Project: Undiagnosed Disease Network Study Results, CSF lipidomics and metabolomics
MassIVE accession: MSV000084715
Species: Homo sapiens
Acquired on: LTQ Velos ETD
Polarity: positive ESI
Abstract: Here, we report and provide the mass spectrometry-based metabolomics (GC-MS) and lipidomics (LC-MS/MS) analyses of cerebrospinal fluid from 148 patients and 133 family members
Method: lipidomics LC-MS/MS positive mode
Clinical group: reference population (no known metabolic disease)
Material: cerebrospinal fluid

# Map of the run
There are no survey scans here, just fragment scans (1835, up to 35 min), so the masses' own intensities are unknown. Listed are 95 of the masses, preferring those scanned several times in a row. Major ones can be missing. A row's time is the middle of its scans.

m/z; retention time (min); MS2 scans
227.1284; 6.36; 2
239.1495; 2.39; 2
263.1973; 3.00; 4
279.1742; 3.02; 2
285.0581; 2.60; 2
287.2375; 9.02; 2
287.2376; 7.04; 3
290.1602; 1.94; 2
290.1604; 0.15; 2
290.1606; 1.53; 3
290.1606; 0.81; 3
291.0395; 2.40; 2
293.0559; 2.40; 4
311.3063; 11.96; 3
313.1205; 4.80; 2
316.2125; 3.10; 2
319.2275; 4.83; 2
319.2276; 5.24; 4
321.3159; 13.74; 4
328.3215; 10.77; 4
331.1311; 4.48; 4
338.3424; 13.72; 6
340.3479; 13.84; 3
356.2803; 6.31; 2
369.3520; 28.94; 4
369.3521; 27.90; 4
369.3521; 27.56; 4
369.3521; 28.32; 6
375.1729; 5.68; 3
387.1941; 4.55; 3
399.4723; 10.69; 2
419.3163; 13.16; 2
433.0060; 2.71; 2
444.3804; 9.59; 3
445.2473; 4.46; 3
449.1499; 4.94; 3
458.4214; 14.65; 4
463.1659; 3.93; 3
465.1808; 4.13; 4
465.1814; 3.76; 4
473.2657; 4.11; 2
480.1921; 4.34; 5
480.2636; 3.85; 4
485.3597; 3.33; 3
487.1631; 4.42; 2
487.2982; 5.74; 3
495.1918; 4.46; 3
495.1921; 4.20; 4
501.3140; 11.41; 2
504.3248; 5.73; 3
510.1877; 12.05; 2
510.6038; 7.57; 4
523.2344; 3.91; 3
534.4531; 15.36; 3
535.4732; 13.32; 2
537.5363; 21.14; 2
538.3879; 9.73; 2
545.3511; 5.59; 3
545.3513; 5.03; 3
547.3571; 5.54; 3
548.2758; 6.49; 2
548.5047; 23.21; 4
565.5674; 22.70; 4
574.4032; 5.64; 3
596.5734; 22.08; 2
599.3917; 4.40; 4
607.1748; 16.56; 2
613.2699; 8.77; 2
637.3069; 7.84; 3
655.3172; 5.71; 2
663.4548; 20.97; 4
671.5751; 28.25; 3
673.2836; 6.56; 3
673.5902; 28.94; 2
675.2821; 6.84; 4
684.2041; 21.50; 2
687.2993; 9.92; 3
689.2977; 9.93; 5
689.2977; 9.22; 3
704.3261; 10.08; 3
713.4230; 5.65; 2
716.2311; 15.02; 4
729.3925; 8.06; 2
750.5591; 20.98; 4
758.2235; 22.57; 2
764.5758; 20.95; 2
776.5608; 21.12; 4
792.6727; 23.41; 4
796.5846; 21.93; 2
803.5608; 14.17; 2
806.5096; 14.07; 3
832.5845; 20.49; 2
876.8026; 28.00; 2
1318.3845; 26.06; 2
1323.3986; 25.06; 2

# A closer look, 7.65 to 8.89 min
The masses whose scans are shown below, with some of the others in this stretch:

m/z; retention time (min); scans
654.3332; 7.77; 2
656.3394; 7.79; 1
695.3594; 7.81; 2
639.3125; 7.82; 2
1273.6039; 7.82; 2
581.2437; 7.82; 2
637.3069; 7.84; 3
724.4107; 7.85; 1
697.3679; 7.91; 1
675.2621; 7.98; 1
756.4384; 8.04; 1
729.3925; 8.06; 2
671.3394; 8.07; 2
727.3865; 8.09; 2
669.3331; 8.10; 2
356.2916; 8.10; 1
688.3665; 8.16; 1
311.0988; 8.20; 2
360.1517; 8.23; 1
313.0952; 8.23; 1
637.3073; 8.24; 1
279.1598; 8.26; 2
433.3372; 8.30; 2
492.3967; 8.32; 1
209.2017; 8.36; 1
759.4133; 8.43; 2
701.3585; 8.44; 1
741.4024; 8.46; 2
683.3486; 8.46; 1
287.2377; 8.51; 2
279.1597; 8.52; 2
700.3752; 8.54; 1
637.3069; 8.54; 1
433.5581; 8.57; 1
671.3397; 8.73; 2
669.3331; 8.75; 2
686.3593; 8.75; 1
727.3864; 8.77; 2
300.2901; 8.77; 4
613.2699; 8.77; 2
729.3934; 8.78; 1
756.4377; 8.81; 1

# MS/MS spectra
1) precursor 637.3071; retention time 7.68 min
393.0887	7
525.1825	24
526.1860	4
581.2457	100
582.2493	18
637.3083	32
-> Mass differences fit C4H8 to 581.2457. Candidate ion formulas, none certain: C29H49O15+, score 0.32. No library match.

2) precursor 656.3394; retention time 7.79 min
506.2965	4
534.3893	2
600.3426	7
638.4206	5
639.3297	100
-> Best ion formula, uncertain: C33H54NO8P2+. The selected precursor is its M+2 isotope peak.

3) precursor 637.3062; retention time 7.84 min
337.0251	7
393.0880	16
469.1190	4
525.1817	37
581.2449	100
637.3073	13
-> Best ion formula, uncertain: C33H51O8P2+. This ion alone may not settle the call.
Annotated peaks:
m/z 637.3073 precursor
m/z 581.2449 C29H43O8P2+ (loss of C4H8)
m/z 525.1817 C25H35O8P2+
m/z 469.1190 C21H27O8P2+
m/z 393.0880 C15H23O8P2+

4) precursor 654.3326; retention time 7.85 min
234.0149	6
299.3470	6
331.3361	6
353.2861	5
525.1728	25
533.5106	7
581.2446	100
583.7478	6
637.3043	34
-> Best ion formula, uncertain: C33H54NO8P2+.
Annotated peaks:
m/z 637.3043 C33H51O8P2+ (loss of NH3)
m/z 581.2446 C29H43O8P2+ (loss of C4H11N)
m/z 353.2861 C25H37O+
m/z 331.3361 C24H43+
Structure candidates for C33H50O8P2 [M+NH4]+, most likely first:
CC(C)(C)c1ccc(OP2(=O)OCC3(CO2)COP(=O)(Oc2ccc(C(C)(C)C)cc2C(C)(C)C)OC3)c(C(C)(C)C)c1 (0.33)
none of these (0.67)

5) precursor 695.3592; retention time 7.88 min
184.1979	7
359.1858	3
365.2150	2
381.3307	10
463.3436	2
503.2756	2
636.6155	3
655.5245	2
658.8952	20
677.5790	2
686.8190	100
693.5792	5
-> Best ion formula, uncertain: C35H57N2O8P2+. This ion alone may not settle the call. Some main peaks are unassigned, so the spectrum may be mixed.

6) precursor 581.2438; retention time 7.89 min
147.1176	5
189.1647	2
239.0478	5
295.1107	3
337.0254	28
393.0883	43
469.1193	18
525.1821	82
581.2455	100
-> Mass differences fit C4H8 to 525.1821. Small ions: 147.1176 C11H15+. Candidate ion formulas, none certain: C25H41O15+, score 0.43. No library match.

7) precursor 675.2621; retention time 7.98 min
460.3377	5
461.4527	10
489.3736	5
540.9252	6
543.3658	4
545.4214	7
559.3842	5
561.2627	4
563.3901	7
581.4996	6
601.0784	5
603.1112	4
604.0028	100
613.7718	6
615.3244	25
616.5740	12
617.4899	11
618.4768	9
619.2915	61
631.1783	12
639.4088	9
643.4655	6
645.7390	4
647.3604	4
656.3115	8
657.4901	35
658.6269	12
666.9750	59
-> Best ion formula, uncertain: C33H50KO8P2+. This ion alone may not settle the call.

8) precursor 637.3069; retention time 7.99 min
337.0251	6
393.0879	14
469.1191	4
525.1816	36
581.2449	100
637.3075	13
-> Best ion formula, uncertain: C33H51O8P2+. This ion alone may not settle the call.
Annotated peaks:
m/z 637.3075 precursor
m/z 581.2449 C29H43O8P2+ (loss of C4H8)
m/z 525.1816 C25H35O8P2+
m/z 393.0879 C15H23O8P2+

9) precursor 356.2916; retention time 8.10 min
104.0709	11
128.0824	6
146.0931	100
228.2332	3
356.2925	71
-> Likely formula C19H37N3O3 ([M+H]+, ion C19H38N3O3+).
Annotated peaks:
m/z 356.2925 precursor
m/z 146.0931 C5H12N3O2+
m/z 128.0824 C5H10N3O+
m/z 104.0709 C4H10NO2+
Structure candidates for C19H37N3O3 [M+H]+, most likely first:
CCCCCCCCCCCCCC(=O)NC(=N)N(C)CC(=O)OC (in silico) (0.15)
none of these (0.85)

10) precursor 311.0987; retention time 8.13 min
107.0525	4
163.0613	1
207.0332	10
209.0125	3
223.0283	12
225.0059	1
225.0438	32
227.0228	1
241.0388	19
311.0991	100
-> Likely siloxane background ion.

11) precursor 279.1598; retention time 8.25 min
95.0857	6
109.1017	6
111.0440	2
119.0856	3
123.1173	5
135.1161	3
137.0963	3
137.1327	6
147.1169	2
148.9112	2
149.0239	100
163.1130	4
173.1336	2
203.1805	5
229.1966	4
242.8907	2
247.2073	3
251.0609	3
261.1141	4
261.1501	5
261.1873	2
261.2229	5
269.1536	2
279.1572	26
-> Likely formula C16H22O4 ([M+H]+, ion C16H23O4+). Likely class: Benzene and substituted derivatives.
Annotated peaks:
m/z 279.1572 precursor
m/z 261.1501 C16H21O3+ (loss of H2O)
m/z 149.0239 C8H5O3+
m/z 137.1327 C10H17+
m/z 123.1173 C9H15+
m/z 109.1017 C8H13+
m/z 95.0857 C7H11+

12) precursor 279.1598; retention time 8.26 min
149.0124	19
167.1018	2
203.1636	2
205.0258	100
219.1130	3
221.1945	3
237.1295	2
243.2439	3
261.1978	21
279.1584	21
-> Composition C16H23O4+; not identified further. This scan alone may not settle the call. Some main peaks are unassigned, so the spectrum may be mixed.

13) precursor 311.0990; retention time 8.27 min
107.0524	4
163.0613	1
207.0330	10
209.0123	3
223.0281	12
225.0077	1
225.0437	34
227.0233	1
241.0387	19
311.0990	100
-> Likely siloxane background ion.

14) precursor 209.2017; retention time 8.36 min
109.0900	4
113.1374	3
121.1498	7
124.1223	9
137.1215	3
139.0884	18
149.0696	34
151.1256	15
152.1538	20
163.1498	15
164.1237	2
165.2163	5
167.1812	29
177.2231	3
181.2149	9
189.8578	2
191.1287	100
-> Small ions: 167.1812 C12H23+, 163.1498 C12H19+. No confident formula. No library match.

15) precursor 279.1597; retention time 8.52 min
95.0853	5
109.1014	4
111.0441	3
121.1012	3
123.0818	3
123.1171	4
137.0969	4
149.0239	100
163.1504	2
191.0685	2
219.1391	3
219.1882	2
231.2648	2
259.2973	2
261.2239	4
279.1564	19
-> Tentatively Dibutyl phthalate, CCCCOC(=O)c1ccccc1C(=O)OCCCC or a related isomer (C16H22O4, [M+H]+). Likely class: Benzene and substituted derivatives.
Annotated peaks:
m/z 279.1564 precursor
m/z 149.0239 C8H5O3+
m/z 137.0969 C9H13O+
m/z 109.1014 C8H13+
m/z 95.0853 C7H11+

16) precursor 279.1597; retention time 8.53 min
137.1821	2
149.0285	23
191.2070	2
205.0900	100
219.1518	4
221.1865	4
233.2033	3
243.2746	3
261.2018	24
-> Likely formula C16H22O4 ([M+H]+, ion C16H23O4+). Some main peaks are unassigned, so the spectrum may be mixed.

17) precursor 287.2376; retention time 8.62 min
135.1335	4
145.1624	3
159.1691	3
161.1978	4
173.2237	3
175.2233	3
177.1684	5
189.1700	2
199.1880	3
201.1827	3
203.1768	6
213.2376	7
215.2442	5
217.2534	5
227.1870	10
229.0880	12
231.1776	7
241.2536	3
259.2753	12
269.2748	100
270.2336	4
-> Composition C20H31O+; not identified further. This scan alone may not settle the call.

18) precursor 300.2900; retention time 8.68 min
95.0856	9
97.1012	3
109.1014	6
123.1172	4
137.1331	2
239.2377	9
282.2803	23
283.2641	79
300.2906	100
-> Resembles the [M+H]+ spectrum of Myristoyl Ethanolamide (CCCCCCCCCCCCCC(=O)NCCO, m/z 272.2584); the precursor differs by +C2H4. (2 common, 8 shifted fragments) So [M+H]+ of C18H37NO2. Probably C2H4 more (chain two carbons longer, or two methyls); the site is not known. The formula is firmer than the structure.
Annotated peaks:
m/z 300.2906 precursor
m/z 283.2641 C18H35O2+ (loss of NH3)
m/z 282.2803 C18H36NO+ (loss of H2O)
m/z 239.2377 C16H31O+ (loss of C2H7NO)
m/z 137.1331 C10H17+
m/z 123.1172 C9H15+
m/z 109.1014 C8H13+
m/z 97.1012 C7H13+
m/z 95.0856 C7H11+

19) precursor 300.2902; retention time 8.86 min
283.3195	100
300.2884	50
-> Composition C18H38NO2+; not identified further. This scan alone may not settle the call. Some main peaks are unassigned, so the spectrum may be mixed.

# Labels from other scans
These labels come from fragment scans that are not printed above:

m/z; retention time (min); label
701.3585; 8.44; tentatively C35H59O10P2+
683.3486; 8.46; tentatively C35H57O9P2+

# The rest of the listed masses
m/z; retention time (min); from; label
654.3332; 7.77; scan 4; tentatively C33H54NO8P2+
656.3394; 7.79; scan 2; perhaps an isotope peak of C33H54NO8P2+
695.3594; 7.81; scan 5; tentatively C35H57N2O8P2+ (the spectrum may be mixed)
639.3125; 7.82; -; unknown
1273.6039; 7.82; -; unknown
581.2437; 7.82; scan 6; unknown
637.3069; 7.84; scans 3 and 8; tentatively C33H51O8P2+
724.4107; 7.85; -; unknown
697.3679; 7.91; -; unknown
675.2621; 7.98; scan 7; tentatively C33H50KO8P2+
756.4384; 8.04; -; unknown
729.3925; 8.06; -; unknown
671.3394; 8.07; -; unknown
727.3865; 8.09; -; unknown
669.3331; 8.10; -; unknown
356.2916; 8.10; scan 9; probably C19H37N3O3 [M+H]+
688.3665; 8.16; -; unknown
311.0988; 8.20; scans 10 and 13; probably a siloxane background ion
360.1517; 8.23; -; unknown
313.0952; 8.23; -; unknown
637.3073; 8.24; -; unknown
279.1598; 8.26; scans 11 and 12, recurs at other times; probably C16H22O4 [M+H]+ (perhaps background, or a peak's tail)
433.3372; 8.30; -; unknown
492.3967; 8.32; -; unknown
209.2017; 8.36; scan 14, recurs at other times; unknown (perhaps background, or a peak's tail)
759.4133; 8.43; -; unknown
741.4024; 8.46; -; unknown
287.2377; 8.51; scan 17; probably C20H31O+
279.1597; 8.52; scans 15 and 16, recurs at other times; tentatively Dibutyl phthalate or an isomer, C16H22O4 [M+H]+, usually a lab contaminant (perhaps background, or a peak's tail)
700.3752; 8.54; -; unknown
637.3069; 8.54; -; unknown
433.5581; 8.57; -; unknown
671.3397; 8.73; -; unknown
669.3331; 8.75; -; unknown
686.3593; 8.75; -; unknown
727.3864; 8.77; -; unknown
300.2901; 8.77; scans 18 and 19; probably C18H37NO2 [M+H]+
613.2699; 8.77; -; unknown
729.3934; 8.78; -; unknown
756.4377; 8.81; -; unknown